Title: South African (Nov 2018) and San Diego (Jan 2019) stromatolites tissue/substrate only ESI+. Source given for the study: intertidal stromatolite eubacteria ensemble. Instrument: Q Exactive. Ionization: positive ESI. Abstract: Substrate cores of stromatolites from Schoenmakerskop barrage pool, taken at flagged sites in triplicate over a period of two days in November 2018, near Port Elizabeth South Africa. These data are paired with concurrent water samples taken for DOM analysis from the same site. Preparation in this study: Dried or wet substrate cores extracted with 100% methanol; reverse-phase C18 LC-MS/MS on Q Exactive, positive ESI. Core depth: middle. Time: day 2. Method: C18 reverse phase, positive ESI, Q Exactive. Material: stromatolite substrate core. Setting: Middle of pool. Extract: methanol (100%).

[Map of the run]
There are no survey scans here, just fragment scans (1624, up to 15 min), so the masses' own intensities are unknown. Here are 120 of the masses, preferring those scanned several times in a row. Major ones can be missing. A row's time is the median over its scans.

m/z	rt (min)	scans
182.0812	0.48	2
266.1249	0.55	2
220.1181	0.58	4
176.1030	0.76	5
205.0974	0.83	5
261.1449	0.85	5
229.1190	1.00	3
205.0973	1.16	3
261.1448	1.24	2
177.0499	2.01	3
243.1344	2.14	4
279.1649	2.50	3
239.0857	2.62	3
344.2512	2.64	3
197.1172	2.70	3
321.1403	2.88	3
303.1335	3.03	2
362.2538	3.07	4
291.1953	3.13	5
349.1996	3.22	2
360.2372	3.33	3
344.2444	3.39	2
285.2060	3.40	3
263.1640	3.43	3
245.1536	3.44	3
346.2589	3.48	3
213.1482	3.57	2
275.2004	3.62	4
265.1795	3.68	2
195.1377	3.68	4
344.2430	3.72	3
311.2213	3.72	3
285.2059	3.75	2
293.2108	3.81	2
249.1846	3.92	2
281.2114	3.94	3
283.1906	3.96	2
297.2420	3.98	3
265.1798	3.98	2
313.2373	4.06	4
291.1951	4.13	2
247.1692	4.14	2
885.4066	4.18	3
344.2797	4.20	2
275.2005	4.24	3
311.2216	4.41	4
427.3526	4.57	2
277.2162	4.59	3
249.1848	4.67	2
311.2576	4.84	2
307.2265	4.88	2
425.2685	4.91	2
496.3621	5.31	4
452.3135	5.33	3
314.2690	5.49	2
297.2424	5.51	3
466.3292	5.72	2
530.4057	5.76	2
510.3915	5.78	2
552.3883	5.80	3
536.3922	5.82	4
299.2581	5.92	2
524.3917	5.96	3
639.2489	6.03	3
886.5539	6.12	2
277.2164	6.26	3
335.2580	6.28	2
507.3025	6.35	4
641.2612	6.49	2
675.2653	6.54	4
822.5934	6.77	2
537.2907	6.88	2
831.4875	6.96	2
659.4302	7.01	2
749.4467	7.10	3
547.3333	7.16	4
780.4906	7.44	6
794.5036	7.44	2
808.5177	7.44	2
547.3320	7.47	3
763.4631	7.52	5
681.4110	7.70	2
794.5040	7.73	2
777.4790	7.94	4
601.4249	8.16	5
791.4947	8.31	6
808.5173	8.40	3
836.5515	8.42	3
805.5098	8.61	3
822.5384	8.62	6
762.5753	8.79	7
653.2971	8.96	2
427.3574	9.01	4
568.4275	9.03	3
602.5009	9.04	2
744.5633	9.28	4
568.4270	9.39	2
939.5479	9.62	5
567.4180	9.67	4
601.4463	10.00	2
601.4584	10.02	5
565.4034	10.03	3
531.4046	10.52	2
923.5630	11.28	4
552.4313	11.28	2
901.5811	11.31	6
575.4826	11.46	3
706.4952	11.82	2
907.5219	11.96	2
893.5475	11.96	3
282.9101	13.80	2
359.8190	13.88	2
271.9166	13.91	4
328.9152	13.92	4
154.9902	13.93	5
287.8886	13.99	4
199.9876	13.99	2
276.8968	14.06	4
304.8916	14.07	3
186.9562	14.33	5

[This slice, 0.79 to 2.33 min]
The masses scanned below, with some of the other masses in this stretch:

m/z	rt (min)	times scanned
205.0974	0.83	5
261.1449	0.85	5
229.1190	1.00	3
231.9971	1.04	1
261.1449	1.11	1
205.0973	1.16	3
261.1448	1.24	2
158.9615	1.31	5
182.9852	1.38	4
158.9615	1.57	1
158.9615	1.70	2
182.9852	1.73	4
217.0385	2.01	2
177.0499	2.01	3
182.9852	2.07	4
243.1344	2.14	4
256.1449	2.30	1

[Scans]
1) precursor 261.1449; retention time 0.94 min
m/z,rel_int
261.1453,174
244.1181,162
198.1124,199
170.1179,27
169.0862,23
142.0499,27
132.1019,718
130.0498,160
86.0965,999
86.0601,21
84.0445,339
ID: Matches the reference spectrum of gamma-Glutamylleucine. Formula C11H20N2O5, ion [M+H]+, structure CC(C)CC(NC(=O)CCC(N)C(=O)O)C(=O)O. Isomers are not excluded. (Organic acids and derivatives / Carboxylic acids and derivatives).
Peaks:
261.1453 = C11H21N2O5+ (precursor)
244.1181 = C11H18NO5+
198.1124 = C10H16NO3+
170.1179 = C9H16NO2+
169.0862 = C9H13O3+
142.0499 = C6H8NO3+
132.1019 = C6H14NO2+
130.0498 = C5H8NO3+
86.0965 = C5H12N+
86.0601 = C4H8NO+
84.0445 = C4H6NO+

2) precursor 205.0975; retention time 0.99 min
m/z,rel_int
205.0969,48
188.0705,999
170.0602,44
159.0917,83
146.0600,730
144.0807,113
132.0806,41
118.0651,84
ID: C11H12N2O2, seen as [M+H]+. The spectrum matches Tryptophan, NC(Cc1c[nH]c2ccccc12)C(=O)O (MSI level 2). The isomer O=C(O)CNCc1c[nH]c2ccccc12 fits about as well. Class: Organoheterocyclic compounds > Indoles and derivatives.
Peaks:
205.0969 = C11H13N2O2+ (precursor)
188.0705 = C11H10NO2+
170.0602 = C11H8NO+
159.0917 = C10H11N2+
146.0600 = C9H8NO+
144.0807 = C10H10N+
132.0806 = C9H10N+
118.0651 = C8H8N+

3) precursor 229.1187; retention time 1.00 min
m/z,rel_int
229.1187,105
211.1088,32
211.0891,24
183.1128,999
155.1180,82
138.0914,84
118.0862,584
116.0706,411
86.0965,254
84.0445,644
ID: [M+H]+ of C10H16N2O4. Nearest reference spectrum Pyroglutamylvaline, CC(C)C(NC(=O)C1CCC(=O)N1)C(=O)O; the fit is partial, so an isomer is as likely. (Organic acids and derivatives / Carboxylic acids and derivatives).
Peaks:
229.1187 = C10H17N2O4+ (precursor)
183.1128 = C9H15N2O2+
155.1180 = C8H15N2O+
138.0914 = C8H12NO+
118.0862 = C5H12NO2+
116.0706 = C5H10NO2+
86.0965 = C5H12N+
84.0445 = C4H6NO+

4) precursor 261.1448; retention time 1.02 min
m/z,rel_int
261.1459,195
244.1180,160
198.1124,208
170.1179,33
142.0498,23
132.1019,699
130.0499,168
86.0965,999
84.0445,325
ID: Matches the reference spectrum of gamma-Glutamylleucine. Formula C11H20N2O5, ion [M+H]+, structure CC(C)CC(NC(=O)CCC(N)C(=O)O)C(=O)O. Regioisomers cannot be ruled out by MS2. Compound class: Carboxylic acids and derivatives.
Peaks:
261.1459 = C11H21N2O5+ (precursor)
244.1180 = C11H18NO5+
198.1124 = C10H16NO3+
170.1179 = C9H16NO2+
142.0498 = C6H8NO3+
132.1019 = C6H14NO2+
130.0499 = C5H8NO3+
86.0965 = C5H12N+
84.0445 = C4H6NO+

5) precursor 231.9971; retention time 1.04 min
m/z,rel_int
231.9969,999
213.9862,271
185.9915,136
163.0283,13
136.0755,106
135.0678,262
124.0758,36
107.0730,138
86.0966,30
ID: C8H11BrNO2+; most likely C8H10BrNO2 as [M+H]+. No structure assigned. Confidence 0.92. Likely class: Pyridines and derivatives.
Ranked candidates for C8H10BrNO2 [M+H]+:
20% 5-(bromomethyl)-4-(hydroxymethyl)-2-methylpyridin-3-ol, Cc1ncc(CBr)c(CO)c1O
15% Cc1ncc(CO)c(CBr)c1O (in silico)
65% something else
Peaks:
231.9969 = C8H11BrNO2+ (precursor)
213.9862 = C8H9BrNO+
185.9915 = C7H9BrN+
136.0755 = C8H10NO+
135.0678 = C8H9NO+•
124.0758 = C7H10NO+
107.0730 = C7H9N+•

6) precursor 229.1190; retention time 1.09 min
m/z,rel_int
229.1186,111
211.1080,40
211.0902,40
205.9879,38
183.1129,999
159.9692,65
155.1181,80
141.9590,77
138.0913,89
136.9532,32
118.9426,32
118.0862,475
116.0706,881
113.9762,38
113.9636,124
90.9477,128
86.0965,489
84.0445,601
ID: Level 3: C10H16N2O4 | [M+H]+ | Pyroglutamylvaline or isomer | CC(C)C(NC(=O)C1CCC(=O)N1)C(=O)O. Compound class: Carboxylic acids and derivatives.
Peaks:
229.1186 = C10H17N2O4+ (precursor)
211.1080 = C10H15N2O3+
183.1129 = C9H15N2O2+
155.1181 = C8H15N2O+
138.0913 = C8H12NO+
118.0862 = C5H12NO2+
116.0706 = C5H10NO2+
86.0965 = C5H12N+
84.0445 = C4H6NO+

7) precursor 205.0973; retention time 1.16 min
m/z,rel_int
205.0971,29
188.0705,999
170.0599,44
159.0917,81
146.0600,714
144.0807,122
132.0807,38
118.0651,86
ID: Level 2: Tryptophan | C11H12N2O2 | [M+H]+ | c12ccccc1c(CC(N)C(=O)O)c[nH]2 The spectrum does not separate it from O=C(O)CNCc1c[nH]c2ccccc12. (Organoheterocyclic compounds > Indoles and derivatives).
Peaks:
205.0971 = C11H13N2O2+ (precursor)
188.0705 = C11H10NO2+
170.0599 = C11H8NO+
159.0917 = C10H11N2+
146.0600 = C9H8NO+
144.0807 = C10H10N+
132.0807 = C9H10N+
118.0651 = C8H8N+

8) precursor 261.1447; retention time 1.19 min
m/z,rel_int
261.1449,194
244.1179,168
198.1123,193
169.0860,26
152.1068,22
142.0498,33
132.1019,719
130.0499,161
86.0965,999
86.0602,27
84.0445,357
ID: Neutral formula C11H20N2O5 ([M+H]+); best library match gamma-Glutamylleucine, SMILES CC(C)CC(NC(=O)CCC(N)C(=O)O)C(=O)O. Stereochemistry is not determined. Compound class: Carboxylic acids and derivatives.
Peaks:
261.1449 = C11H21N2O5+ (precursor)
244.1179 = C11H18NO5+
198.1123 = C10H16NO3+
169.0860 = C9H13O3+
152.1068 = C9H14NO+
142.0498 = C6H8NO3+
132.1019 = C6H14NO2+
130.0499 = C5H8NO3+
86.0965 = C5H12N+
86.0602 = C4H8NO+
84.0445 = C4H6NO+

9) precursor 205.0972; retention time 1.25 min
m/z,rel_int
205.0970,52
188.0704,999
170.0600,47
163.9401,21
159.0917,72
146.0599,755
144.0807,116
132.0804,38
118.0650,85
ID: [M+H]+ of Tryptophan (C11H12N2O2); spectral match. NC(Cc1c[nH]c2ccccc12)C(=O)O The spectrum does not separate it from O=C(O)CNCc1c[nH]c2ccccc12. Class: Organoheterocyclic compounds > Indoles and derivatives.
Peaks:
205.0970 = C11H13N2O2+ (precursor)
188.0704 = C11H10NO2+
170.0600 = C11H8NO+
159.0917 = C10H11N2+
146.0599 = C9H8NO+
144.0807 = C10H10N+
132.0804 = C9H10N+
118.0650 = C8H8N+

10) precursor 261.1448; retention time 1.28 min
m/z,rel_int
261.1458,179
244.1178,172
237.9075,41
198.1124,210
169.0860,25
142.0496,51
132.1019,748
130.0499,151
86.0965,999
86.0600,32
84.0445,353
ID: [M+H]+ of gamma-Glutamylleucine (C11H20N2O5); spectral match. CC(C)CC(NC(=O)CCC(N)C(=O)O)C(=O)O A positional isomer or stereoisomer could give the same spectrum. Compound class: Organic acids and derivatives / Carboxylic acids and derivatives.
Peaks:
261.1458 = C11H21N2O5+ (precursor)
244.1178 = C11H18NO5+
198.1124 = C10H16NO3+
169.0860 = C9H13O3+
142.0496 = C6H8NO3+
132.1019 = C6H14NO2+
130.0499 = C5H8NO3+
86.0965 = C5H12N+
86.0600 = C4H8NO+
84.0445 = C4H6NO+

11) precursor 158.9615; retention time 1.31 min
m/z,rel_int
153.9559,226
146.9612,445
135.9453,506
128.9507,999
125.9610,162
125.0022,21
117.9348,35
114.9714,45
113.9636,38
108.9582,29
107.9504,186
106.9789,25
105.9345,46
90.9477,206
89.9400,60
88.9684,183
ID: Reads as salt cluster ion. Confidence 0.80.

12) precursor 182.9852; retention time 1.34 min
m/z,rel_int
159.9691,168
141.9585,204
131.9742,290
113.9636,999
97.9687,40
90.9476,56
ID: Reads as inorganic or metal-containing ion. Confidence 0.80.

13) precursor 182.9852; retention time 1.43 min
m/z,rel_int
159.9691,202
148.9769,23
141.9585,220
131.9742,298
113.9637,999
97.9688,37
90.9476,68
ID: Reads as inorganic or metal-containing ion. Confidence 0.80.

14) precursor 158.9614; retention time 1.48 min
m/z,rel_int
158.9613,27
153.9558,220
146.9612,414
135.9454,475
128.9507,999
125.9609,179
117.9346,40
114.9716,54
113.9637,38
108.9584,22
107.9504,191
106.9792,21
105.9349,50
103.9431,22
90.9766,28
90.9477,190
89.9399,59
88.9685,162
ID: Reads as salt cluster ion. Confidence 0.80.

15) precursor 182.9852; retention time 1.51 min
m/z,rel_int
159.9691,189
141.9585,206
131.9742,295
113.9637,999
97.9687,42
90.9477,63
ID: Reads as inorganic or metal-containing ion. Confidence 0.80.

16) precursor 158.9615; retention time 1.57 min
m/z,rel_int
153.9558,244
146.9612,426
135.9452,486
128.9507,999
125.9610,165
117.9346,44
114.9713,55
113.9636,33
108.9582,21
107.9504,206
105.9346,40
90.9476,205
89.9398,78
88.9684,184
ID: Reads as salt cluster ion. Confidence 0.80.

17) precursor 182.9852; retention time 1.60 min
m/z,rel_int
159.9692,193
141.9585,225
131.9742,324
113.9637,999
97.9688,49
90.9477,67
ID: Reads as inorganic or metal-containing ion. Confidence 0.80.

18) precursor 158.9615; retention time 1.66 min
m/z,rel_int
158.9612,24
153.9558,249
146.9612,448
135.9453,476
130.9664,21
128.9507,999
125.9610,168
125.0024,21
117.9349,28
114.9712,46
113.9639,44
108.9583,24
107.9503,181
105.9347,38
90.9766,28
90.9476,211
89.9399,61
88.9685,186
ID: Reads as salt cluster ion. Confidence 0.80.

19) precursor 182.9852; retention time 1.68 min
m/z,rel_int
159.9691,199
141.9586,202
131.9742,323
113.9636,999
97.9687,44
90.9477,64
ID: Reads as inorganic or metal-containing ion. Confidence 0.80.

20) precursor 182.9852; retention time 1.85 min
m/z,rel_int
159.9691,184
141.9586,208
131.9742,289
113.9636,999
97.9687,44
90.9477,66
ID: Reads as inorganic or metal-containing ion. Confidence 0.80.

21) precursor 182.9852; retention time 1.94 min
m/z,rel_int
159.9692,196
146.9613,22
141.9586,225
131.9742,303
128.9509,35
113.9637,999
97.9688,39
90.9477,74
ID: Reads as inorganic or metal-containing ion. Confidence 0.80.

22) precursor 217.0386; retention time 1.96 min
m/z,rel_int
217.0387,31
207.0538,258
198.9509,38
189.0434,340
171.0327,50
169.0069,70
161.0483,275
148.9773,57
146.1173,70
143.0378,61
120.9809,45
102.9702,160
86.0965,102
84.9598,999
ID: Reads as calcium adduct ion (CaC7H13O5+). Confidence 0.66.

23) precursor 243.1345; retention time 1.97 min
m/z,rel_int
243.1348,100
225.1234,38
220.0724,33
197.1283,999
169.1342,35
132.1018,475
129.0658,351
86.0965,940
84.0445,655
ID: C11H19N2O4+; most likely C11H18N2O4 as [M+H]+. No structure assigned. Confidence 0.84. Likely class: Carboxylic acids and derivatives.
Ranked candidates for C11H18N2O4 [M+H]+:
7% 3-(5-butan-2-yl-3,6-dioxopiperazin-2-yl)propanoic acid, CCC(C)C1NC(=O)C(CCC(=O)O)NC1=O
6% PyroglutamylIsoleucine, CCC(C)C(NC(=O)C1CCC(=O)N1)C(=O)O
5% Pyroglutamylleucine, CC(C)CC(NC(=O)C1CCC(=O)N1)C(=O)O
82% something else
Peaks:
243.1348 = C11H19N2O4+ (precursor)
197.1283 = C10H17N2O2+
132.1018 = C6H14NO2+
129.0658 = C5H9N2O2+
86.0965 = C5H12N+
84.0445 = C4H6NO+

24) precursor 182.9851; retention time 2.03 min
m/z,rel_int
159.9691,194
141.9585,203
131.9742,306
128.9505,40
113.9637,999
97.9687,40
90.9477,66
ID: Reads as inorganic or metal-containing ion. Confidence 0.80.

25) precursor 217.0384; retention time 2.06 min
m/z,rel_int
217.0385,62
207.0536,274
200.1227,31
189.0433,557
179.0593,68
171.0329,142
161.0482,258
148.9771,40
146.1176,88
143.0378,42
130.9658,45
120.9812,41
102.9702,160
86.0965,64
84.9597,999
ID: Reads as calcium adduct ion (CaC7H13O5+). Confidence 0.66.

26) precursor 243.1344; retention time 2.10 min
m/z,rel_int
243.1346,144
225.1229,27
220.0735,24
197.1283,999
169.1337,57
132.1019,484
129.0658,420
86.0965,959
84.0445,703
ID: C11H19N2O4+; most likely C11H18N2O4 as [M+H]+. No structure assigned. Confidence 0.84. Likely class: Carboxylic acids and derivatives.
Ranked candidates for C11H18N2O4 [M+H]+:
7% 3-(5-butan-2-yl-3,6-dioxopiperazin-2-yl)propanoic acid, CCC(C)C1NC(=O)C(CCC(=O)O)NC1=O
6% PyroglutamylIsoleucine, CCC(C)C(NC(=O)C1CCC(=O)N1)C(=O)O
5% Pyroglutamylleucine, CC(C)CC(NC(=O)C1CCC(=O)N1)C(=O)O
82% something else
Peaks:
243.1346 = C11H19N2O4+ (precursor)
197.1283 = C10H17N2O2+
169.1337 = C9H17N2O+
132.1019 = C6H14NO2+
129.0658 = C5H9N2O2+
86.0965 = C5H12N+
84.0445 = C4H6NO+

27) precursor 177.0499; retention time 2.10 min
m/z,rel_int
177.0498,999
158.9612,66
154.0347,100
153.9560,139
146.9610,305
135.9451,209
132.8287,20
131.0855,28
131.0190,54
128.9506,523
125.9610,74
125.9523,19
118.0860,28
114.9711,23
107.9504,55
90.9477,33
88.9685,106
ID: Unassigned.

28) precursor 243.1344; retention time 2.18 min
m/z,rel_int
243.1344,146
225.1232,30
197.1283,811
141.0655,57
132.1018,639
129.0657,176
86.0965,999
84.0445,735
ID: C11H19N2O4+; most likely C11H18N2O4 as [M+H]+. No structure assigned. Confidence 0.84. Likely class: Carboxylic acids and derivatives.
Ranked candidates for C11H18N2O4 [M+H]+:
7% 3-(5-butan-2-yl-3,6-dioxopiperazin-2-yl)propanoic acid, CCC(C)C1NC(=O)C(CCC(=O)O)NC1=O
6% PyroglutamylIsoleucine, CCC(C)C(NC(=O)C1CCC(=O)N1)C(=O)O
5% Pyroglutamylleucine, CC(C)CC(NC(=O)C1CCC(=O)N1)C(=O)O
82% something else
Peaks:
243.1344 = C11H19N2O4+ (precursor)
197.1283 = C10H17N2O2+
141.0655 = C6H9N2O2+
132.1018 = C6H14NO2+
129.0657 = C5H9N2O2+
86.0965 = C5H12N+
84.0445 = C4H6NO+

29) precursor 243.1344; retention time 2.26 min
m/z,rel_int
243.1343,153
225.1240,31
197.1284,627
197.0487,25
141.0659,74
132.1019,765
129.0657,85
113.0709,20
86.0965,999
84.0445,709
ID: C11H19N2O4+; most likely C11H18N2O4 as [M+H]+. No structure assigned. Confidence 0.83. Likely class: Carboxylic acids and derivatives.
Ranked candidates for C11H18N2O4 [M+H]+:
7% 3-(5-butan-2-yl-3,6-dioxopiperazin-2-yl)propanoic acid, CCC(C)C1NC(=O)C(CCC(=O)O)NC1=O
6% PyroglutamylIsoleucine, CCC(C)C(NC(=O)C1CCC(=O)N1)C(=O)O
5% Pyroglutamylleucine, CC(C)CC(NC(=O)C1CCC(=O)N1)C(=O)O
82% something else
Peaks:
243.1343 = C11H19N2O4+ (precursor)
197.1284 = C10H17N2O2+
141.0659 = C6H9N2O2+
132.1019 = C6H14NO2+
129.0657 = C5H9N2O2+
86.0965 = C5H12N+
84.0445 = C4H6NO+

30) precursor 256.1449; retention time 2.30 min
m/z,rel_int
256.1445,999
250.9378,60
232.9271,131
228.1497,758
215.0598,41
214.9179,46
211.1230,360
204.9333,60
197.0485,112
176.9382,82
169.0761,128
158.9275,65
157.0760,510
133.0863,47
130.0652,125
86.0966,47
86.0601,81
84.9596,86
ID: Ion formula probably C15H18N3O+. Confidence 0.88.
Peaks:
256.1445 = C15H18N3O+ (precursor)
228.1497 = C14H18N3+
211.1230 = C14H15N2+
169.0761 = C11H9N2+
157.0760 = C10H9N2+
130.0652 = C9H8N+
86.0966 = C5H12N+
86.0601 = C4H8NO+

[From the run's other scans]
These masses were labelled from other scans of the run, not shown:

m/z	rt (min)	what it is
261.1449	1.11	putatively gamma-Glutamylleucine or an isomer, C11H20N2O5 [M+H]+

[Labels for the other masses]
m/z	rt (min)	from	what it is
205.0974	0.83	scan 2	putatively Tryptophan or an isomer, C11H12N2O2 [M+H]+
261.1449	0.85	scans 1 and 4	putatively gamma-Glutamylleucine or an isomer, C11H20N2O5 [M+H]+
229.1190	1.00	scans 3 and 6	tentatively Pyroglutamylvaline or an isomer, C10H16N2O4 [M+H]+
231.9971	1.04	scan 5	probably C8H10BrNO2 [M+H]+
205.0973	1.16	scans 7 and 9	putatively Tryptophan or an isomer, C11H12N2O2 [M+H]+
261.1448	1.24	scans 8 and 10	putatively gamma-Glutamylleucine or an isomer, C11H20N2O5 [M+H]+
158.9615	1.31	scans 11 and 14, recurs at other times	probably a salt cluster ion (perhaps background, or a peak's tail)
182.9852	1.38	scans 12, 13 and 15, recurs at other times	probably an inorganic or metal-containing ion (perhaps background, or a peak's tail)
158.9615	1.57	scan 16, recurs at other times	probably a salt cluster ion (perhaps background, or a peak's tail)
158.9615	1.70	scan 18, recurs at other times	probably a salt cluster ion (perhaps background, or a peak's tail)
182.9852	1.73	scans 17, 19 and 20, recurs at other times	probably an inorganic or metal-containing ion (perhaps background, or a peak's tail)
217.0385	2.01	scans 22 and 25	probably a calcium adduct ion
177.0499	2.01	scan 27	unassigned
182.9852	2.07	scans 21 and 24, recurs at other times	probably an inorganic or metal-containing ion (perhaps background, or a peak's tail)
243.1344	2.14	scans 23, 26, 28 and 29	probably C11H18N2O4 [M+H]+
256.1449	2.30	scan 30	tentatively C15H18N3O+